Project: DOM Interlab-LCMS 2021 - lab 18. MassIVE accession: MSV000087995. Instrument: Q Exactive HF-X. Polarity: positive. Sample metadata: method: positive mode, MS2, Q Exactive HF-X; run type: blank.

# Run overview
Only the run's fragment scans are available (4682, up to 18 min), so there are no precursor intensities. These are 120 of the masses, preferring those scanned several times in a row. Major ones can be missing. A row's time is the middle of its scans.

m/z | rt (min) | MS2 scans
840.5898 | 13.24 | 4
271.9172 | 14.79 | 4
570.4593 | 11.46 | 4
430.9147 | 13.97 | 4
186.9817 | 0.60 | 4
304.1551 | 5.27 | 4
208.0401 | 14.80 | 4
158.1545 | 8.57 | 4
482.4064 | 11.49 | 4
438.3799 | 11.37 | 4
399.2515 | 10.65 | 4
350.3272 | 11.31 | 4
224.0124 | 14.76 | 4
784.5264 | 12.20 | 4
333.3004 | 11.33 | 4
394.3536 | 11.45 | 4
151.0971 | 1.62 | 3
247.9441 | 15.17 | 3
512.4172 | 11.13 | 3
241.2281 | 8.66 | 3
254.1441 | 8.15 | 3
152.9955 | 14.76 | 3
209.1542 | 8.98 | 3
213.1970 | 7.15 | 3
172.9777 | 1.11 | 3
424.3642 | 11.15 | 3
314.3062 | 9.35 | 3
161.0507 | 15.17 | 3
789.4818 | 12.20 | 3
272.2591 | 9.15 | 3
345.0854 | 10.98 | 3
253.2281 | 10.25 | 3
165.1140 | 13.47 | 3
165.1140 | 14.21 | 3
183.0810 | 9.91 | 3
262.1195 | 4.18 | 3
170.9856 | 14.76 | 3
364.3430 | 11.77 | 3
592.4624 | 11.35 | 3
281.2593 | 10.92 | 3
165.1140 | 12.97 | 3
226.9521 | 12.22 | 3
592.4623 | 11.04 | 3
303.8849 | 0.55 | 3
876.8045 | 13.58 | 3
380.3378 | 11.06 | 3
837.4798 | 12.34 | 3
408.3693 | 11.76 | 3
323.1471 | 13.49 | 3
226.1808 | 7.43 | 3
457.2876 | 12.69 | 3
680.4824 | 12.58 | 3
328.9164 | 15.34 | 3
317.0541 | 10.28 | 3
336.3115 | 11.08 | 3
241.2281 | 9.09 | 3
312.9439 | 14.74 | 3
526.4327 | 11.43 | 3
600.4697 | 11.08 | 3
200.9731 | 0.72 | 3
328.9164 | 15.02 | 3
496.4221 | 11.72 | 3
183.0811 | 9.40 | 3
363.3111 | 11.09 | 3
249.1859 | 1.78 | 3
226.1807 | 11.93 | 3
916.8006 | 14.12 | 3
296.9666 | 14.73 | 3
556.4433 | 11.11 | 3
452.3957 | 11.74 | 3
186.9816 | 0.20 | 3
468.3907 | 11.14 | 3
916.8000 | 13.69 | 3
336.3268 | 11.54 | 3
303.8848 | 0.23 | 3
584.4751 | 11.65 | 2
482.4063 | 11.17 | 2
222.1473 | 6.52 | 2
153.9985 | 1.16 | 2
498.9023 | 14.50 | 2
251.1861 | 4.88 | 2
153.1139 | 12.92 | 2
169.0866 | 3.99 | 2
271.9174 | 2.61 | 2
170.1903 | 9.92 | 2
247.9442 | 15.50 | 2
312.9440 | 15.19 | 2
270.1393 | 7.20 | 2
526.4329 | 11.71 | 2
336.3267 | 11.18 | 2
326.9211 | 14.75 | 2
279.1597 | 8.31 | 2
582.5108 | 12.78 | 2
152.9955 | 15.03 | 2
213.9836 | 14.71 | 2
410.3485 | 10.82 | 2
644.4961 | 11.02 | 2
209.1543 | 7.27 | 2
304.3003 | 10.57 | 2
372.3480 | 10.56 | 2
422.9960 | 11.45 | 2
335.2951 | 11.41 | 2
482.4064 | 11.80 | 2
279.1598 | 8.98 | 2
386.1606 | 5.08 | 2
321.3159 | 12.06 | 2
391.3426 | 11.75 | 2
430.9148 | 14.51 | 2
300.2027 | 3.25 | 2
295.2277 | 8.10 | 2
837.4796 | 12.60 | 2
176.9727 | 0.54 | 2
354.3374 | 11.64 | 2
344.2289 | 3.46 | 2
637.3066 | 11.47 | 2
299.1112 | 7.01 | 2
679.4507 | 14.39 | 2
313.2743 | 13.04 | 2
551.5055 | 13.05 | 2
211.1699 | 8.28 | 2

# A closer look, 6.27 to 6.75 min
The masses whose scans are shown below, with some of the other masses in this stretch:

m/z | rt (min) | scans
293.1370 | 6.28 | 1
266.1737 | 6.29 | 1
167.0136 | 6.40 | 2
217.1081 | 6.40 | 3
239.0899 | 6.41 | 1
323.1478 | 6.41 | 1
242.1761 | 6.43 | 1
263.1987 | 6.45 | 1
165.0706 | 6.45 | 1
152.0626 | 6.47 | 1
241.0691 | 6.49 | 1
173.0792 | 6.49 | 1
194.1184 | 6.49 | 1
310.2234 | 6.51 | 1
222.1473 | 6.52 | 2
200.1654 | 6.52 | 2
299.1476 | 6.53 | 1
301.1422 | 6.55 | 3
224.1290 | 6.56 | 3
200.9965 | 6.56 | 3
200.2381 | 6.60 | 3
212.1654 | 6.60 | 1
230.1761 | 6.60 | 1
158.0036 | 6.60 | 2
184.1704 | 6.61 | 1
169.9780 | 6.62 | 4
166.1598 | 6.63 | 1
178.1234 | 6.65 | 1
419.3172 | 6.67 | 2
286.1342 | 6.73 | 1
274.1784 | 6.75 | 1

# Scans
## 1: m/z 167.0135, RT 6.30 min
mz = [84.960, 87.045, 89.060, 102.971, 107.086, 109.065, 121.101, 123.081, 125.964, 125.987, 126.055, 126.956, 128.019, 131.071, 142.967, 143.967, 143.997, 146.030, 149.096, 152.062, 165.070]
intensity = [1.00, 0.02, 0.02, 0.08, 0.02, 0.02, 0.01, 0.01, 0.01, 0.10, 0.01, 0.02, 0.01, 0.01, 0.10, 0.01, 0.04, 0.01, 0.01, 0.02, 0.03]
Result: Likely inorganic or metal-containing ion. (p = 0.80)

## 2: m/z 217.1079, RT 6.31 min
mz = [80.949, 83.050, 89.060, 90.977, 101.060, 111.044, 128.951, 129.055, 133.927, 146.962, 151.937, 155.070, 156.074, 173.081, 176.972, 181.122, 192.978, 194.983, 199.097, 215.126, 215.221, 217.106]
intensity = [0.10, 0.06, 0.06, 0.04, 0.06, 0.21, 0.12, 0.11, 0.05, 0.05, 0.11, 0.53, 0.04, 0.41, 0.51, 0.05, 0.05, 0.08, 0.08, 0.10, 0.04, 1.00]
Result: Precursor loses H2O to 199.097. Fragments with one fitting formula: 129.055 C6H9O3+, 111.044 C6H7O2+, 101.060 C5H9O2+, 89.060 C4H9O2+, 83.050 C5H7O+.

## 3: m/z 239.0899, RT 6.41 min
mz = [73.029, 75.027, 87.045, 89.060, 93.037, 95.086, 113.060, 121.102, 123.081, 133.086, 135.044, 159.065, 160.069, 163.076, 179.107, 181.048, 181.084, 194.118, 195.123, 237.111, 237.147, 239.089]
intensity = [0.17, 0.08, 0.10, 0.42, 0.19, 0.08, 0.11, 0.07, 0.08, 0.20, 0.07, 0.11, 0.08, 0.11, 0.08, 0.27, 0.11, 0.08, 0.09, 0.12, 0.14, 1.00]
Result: Ion formula probably C10H16NaO5+. (p = 0.60).
Annotated peaks: 239.089 C10H16NaO5+ precursor; 181.084 C8H14NaO3+; 181.048 C7H10NaO4+; 163.076 C10H11O2+; 159.065 C7H11O4+; 135.044 C8H7O2+; 133.086 C6H13O3+; 123.081 C8H11O+; 121.102 C9H13+; 113.060 C6H9O2+; 95.086 C7H11+; 89.060 C4H9O2+; 87.045 C4H7O2+; 73.029 C3H5O2+

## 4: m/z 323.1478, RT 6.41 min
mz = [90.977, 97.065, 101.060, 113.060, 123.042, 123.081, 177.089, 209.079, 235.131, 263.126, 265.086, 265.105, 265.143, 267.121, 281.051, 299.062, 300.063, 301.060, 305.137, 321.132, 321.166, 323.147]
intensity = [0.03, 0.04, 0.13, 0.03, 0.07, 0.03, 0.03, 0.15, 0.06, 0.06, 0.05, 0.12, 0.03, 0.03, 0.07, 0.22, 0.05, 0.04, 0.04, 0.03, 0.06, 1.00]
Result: Precursor loses H2O to 305.137, C2H4O2 to 263.126, C6H10O4 to 177.089. Fragments with one fitting formula: 123.081 C8H11O+, 113.060 C6H9O2+, 101.060 C5H9O2+, 97.065 C6H9O+.

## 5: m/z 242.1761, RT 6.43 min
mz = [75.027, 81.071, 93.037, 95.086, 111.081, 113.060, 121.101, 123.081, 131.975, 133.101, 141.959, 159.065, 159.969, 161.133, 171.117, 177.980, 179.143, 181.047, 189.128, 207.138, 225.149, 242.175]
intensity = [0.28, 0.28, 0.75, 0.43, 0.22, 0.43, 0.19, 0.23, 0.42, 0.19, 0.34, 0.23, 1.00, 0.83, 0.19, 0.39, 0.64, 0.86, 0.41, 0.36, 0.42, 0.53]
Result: Ion formula probably C13H24NO3+. (p = 0.63).
Annotated peaks: 242.175 C13H24NO3+ precursor; 225.149 C13H21O3+; 207.138 C13H19O2+; 189.128 C13H17O+; 179.143 C12H19O+; 171.117 C13H15+; 161.133 C12H17+; 133.101 C10H13+; 123.081 C8H11O+; 121.101 C9H13+; 113.060 C6H9O2+; 111.081 C7H11O+; 95.086 C7H11+; 81.071 C6H9+

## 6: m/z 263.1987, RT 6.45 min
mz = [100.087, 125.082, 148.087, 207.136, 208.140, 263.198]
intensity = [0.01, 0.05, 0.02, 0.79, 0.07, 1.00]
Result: C13H23N6+; most likely C13H22N6 as [M+H]+. No structure assigned. (p = 0.93). Likely class: Triazines.
Annotated peaks: 263.198 C13H23N6+ precursor; 207.136 C9H15N6+; 125.082 C5H9N4+
Ranked candidates for C13H22N6 [M+H]+: CC(C)(C)Nc1nc(NC2CC2)nc(NC2CC2)n1 (in silico) (0.16); C=CCNc1nc(NCC=C)nc(NC(C)(C)C)n1 (in silico) (0.03); not listed (0.81)

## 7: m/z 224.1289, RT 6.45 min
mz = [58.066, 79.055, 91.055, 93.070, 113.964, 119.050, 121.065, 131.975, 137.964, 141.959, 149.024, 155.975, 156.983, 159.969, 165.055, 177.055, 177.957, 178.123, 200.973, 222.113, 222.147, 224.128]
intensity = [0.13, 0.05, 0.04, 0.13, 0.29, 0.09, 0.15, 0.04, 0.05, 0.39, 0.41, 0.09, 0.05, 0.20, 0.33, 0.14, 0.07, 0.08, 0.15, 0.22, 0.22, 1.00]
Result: Ion formula probably C12H18NO3+. This ion alone may not settle the call.

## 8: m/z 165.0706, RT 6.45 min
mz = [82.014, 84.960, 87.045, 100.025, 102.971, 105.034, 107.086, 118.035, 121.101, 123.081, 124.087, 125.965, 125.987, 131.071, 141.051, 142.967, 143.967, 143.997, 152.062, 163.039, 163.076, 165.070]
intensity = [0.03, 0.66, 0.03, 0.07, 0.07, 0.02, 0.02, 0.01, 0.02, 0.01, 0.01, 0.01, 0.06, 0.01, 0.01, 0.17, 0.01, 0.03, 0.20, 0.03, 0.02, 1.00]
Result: Ion formula probably C13H9+. This spectrum alone may not be enough to confirm it.

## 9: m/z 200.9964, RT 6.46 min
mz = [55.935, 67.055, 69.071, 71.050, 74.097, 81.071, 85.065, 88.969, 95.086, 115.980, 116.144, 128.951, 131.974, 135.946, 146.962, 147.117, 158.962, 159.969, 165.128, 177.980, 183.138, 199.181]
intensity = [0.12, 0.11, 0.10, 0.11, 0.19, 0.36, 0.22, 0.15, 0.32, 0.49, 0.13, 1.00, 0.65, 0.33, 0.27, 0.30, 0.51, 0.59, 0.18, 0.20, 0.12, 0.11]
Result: Likely inorganic or metal-containing ion. (p = 0.80)

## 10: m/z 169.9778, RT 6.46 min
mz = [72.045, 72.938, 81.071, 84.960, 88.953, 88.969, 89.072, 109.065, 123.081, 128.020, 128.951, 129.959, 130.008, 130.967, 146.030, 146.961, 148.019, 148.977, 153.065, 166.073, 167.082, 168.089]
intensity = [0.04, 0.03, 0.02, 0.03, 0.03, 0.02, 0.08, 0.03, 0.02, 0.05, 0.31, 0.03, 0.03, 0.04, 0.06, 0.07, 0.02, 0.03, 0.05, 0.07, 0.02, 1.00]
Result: Likely iron adduct ion: FeC4H6N2O2+. (p = 0.97)

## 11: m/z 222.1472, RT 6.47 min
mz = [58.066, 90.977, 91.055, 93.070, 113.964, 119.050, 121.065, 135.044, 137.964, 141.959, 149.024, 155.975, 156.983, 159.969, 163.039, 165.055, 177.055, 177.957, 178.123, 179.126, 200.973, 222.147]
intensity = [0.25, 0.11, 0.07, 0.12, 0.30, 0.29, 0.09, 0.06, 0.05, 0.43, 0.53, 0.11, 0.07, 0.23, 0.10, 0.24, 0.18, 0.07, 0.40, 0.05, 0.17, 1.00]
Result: Fragments with one fitting formula: 58.066 C3H8N+.

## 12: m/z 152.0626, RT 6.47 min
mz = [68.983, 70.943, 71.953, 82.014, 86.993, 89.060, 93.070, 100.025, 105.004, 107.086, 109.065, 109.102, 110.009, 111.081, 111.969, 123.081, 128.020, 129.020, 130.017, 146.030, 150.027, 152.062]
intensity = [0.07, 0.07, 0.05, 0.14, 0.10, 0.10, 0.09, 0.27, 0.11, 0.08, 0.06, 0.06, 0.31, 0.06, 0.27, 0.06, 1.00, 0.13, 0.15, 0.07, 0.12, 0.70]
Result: Fragments with one fitting formula: 89.060 C4H9O2+.

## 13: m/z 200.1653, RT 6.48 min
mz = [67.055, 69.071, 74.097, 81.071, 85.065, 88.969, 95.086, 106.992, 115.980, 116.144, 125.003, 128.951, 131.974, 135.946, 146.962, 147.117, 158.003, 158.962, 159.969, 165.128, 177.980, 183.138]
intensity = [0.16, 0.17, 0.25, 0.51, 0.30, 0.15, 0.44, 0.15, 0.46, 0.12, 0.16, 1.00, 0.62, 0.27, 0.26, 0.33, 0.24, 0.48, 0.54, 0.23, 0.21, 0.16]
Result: Ion formula probably C11H22NO2+. This scan alone may not settle the call.

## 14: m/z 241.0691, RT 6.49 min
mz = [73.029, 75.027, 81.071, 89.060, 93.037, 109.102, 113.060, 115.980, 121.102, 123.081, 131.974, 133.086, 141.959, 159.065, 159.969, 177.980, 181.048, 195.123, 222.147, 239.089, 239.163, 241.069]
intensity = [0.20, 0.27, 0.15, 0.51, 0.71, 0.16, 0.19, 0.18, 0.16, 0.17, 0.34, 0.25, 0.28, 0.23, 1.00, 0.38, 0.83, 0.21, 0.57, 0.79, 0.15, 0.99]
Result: Composition C9H14NaO6+; not identified further.

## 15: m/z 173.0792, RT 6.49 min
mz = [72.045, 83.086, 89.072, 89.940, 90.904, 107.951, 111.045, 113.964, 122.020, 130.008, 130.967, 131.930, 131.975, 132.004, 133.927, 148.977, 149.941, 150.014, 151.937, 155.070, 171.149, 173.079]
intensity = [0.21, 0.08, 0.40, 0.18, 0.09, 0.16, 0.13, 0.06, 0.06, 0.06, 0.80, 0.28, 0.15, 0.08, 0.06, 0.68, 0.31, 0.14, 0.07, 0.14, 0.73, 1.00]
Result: Ion formula probably C6H14NaO4+. This spectrum alone may not be enough to confirm it. Some main peaks are unassigned, so the spectrum may be mixed.

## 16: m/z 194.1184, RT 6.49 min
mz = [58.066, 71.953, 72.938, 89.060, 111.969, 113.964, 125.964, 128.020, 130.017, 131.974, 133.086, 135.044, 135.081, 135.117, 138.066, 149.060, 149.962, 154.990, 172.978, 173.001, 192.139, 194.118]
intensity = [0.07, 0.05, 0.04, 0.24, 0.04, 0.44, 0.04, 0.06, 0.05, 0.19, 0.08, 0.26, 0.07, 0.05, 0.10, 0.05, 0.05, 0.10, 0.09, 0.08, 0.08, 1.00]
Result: C11H16NO2+; most likely C11H15NO2 as [M+H]+. No structure assigned.

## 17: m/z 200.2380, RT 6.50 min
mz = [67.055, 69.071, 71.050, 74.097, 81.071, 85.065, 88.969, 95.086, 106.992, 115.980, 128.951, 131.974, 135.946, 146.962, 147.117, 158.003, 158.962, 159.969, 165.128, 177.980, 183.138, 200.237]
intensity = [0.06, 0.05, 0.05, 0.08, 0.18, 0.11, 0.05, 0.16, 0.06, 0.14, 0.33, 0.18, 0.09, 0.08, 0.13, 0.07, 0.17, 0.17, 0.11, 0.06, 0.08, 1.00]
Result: Ion formula probably C13H30N+.

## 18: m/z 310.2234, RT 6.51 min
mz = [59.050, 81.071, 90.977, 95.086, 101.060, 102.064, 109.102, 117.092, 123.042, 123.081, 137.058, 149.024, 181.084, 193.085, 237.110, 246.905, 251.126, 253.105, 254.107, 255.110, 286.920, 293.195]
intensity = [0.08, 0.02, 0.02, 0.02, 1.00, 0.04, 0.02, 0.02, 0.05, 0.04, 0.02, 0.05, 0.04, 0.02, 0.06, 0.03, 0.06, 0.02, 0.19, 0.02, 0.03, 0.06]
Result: Ion formula probably C14H32NO6+. (p = 0.84).
Annotated peaks: 101.060 C5H9O2+; 59.050 C3H7O+

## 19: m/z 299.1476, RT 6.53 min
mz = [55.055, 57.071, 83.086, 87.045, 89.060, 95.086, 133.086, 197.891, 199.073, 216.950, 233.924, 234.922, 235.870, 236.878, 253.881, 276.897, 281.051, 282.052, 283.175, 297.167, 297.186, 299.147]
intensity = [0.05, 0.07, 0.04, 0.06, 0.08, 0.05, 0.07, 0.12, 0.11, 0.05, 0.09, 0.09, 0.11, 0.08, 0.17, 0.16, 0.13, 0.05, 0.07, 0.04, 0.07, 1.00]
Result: Fragments with one fitting formula: 133.086 C6H13O3+, 95.086 C7H11+, 89.060 C4H9O2+, 87.045 C4H7O2+, 83.086 C6H11+, 57.071 C4H9+, 55.055 C4H7+.

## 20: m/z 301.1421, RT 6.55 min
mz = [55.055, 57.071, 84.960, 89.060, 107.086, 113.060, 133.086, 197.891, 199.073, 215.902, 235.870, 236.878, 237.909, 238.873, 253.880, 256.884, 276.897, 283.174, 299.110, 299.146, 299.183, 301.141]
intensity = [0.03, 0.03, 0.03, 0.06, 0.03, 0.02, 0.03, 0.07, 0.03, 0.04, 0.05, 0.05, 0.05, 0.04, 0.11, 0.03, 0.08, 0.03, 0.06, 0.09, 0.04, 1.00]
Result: Fragments with one fitting formula: 113.060 C6H9O2+, 107.086 C8H11+, 89.060 C4H9O2+, 57.071 C4H9+.

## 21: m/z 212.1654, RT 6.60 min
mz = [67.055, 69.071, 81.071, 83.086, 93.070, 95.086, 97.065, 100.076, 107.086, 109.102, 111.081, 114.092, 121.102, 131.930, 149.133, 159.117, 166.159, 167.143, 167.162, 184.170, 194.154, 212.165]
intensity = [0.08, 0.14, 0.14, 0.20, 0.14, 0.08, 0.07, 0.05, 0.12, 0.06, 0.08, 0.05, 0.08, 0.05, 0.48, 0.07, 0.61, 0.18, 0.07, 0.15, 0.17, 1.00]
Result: Composition C12H22NO2+; not identified further. (p = 1.00).
Annotated peaks: 212.165 C12H22NO2+ precursor; 194.154 C12H20NO+; 184.170 C11H22NO+; 167.143 C11H19O+; 166.159 C11H20N+; 159.117 C12H15+; 149.133 C11H17+; 121.102 C9H13+; 114.092 C6H12NO+; 111.081 C7H11O+; 109.102 C8H13+; 107.086 C8H11+; 100.076 C5H10NO+; 97.065 C6H9O+; 95.086 C7H11+; 93.070 C7H9+; 83.086 C6H11+; 81.071 C6H9+; 69.071 C5H9+; 67.055 C5H7+

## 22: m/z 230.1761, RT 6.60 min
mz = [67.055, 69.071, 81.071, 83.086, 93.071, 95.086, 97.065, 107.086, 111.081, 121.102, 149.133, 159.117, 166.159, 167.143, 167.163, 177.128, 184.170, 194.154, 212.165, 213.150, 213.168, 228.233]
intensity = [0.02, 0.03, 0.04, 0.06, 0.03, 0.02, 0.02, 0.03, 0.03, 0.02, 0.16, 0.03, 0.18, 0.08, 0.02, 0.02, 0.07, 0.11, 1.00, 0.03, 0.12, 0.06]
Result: C12H24NO3+; most likely C12H23NO3 as [M+H]+. No structure assigned. (p = 0.98). Likely class: Fatty Acyls.
Annotated peaks: 212.165 C12H22NO2+; 194.154 C12H20NO+; 184.170 C11H22NO+; 167.143 C11H19O+; 166.159 C11H20N+; 149.133 C11H17+; 83.086 C6H11+
Ranked candidates for C12H23NO3 [M+H]+: 12-amino-12-oxododecanoic acid, NC(=O)CCCCCCCCCCC(=O)O (in silico) (0.21); not listed (0.79)

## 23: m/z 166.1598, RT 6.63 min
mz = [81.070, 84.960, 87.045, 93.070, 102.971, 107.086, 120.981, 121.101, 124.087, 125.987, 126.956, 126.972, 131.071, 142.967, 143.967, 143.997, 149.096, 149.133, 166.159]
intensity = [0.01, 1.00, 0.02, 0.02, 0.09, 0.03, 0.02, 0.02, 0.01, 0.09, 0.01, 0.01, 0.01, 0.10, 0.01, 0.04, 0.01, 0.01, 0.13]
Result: Ion formula probably C11H20N+. Possibly formed in the source. Some main peaks are unassigned, so the spectrum may be mixed.

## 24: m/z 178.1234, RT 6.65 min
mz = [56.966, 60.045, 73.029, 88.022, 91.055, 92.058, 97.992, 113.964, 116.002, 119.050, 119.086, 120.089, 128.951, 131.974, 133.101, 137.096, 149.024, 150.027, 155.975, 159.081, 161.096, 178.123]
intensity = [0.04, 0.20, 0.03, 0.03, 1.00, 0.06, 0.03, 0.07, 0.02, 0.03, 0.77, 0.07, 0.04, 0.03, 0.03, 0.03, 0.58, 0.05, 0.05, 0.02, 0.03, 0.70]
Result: Composition C11H16NO+; not identified further. (p = 0.97). Likely class: Benzene and substituted derivatives. Possibly formed in the source.
Annotated peaks: 178.123 C11H16NO+ precursor; 119.086 C9H11+; 91.055 C7H7+; 60.045 C2H6NO+

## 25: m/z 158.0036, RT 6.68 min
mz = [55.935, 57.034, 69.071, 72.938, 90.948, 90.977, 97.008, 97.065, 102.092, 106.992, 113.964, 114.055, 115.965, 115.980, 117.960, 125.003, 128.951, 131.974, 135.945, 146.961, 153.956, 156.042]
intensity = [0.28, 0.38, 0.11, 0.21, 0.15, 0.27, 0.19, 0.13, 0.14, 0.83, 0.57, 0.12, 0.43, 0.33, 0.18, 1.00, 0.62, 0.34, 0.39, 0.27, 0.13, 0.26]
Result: Likely inorganic or metal-containing ion. (p = 0.80)

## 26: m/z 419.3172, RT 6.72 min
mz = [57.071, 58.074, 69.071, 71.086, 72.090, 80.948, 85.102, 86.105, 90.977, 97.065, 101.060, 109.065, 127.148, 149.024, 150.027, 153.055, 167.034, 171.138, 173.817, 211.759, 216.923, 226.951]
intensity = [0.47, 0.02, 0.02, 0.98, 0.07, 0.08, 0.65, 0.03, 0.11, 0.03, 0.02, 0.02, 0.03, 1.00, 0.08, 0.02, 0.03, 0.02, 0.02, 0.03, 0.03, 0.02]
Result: C26H43O4+; most likely C26H42O4 as [M+H]+. No structure assigned. (p = 0.97). Likely class: Benzene and substituted derivatives.
Annotated peaks: 149.024 C8H5O3+; 85.102 C6H13+; 71.086 C5H11+; 57.071 C4H9+

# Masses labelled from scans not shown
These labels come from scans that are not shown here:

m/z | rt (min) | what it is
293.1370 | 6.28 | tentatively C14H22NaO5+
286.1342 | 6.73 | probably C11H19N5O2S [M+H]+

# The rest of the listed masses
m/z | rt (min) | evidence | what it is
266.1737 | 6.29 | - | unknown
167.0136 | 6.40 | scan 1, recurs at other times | probably an inorganic or metal-containing ion (perhaps background, or a peak's tail)
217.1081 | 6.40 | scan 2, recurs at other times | unknown (perhaps background, or a peak's tail)
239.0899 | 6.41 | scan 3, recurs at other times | tentatively C10H16NaO5+ (perhaps background, or a peak's tail)
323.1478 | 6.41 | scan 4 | unknown
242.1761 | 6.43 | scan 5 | tentatively C13H24NO3+
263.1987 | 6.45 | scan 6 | probably C13H22N6 [M+H]+
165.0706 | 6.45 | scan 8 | tentatively C13H9+
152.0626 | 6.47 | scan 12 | unknown
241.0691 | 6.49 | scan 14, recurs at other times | probably C9H14NaO6+ (perhaps background, or a peak's tail)
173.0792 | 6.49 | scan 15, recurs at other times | tentatively C6H14NaO4+ (the spectrum may be mixed) (perhaps background, or a peak's tail)
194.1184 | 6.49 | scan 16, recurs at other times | probably C11H15NO2 [M+H]+ (perhaps background, or a peak's tail)
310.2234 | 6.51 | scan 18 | tentatively C14H32NO6+
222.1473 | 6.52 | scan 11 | unknown
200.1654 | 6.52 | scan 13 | tentatively C11H22NO2+
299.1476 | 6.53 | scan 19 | unknown
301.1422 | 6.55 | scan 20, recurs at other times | unknown (perhaps background, or a peak's tail)
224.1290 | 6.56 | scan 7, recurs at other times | tentatively C12H18NO3+ (perhaps background, or a peak's tail)
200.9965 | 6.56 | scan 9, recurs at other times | probably an inorganic or metal-containing ion (perhaps background, or a peak's tail)
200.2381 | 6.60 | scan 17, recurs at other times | tentatively C13H30N+ (perhaps background, or a peak's tail)
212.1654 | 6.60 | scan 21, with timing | probably [M+H-H2O]+ of the molecule that gives 230.1761 (C12H23NO3)
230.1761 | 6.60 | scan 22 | probably C12H23NO3 [M+H]+
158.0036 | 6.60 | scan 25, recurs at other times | probably an inorganic or metal-containing ion (perhaps background, or a peak's tail)
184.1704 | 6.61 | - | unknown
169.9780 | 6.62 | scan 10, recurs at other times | probably an iron adduct ion (perhaps background, or a peak's tail)
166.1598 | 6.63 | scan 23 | tentatively C11H20N+ (the spectrum may be mixed)
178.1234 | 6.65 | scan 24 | C11H16NO+
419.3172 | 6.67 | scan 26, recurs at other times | probably C26H42O4 [M+H]+ (perhaps background, or a peak's tail)
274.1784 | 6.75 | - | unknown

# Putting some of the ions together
- At 6.60 min, 2 masses probably come from one molecule, C12H23NO3: 230.1761 [M+H]+ and 212.1654 [M+H-H2O]+.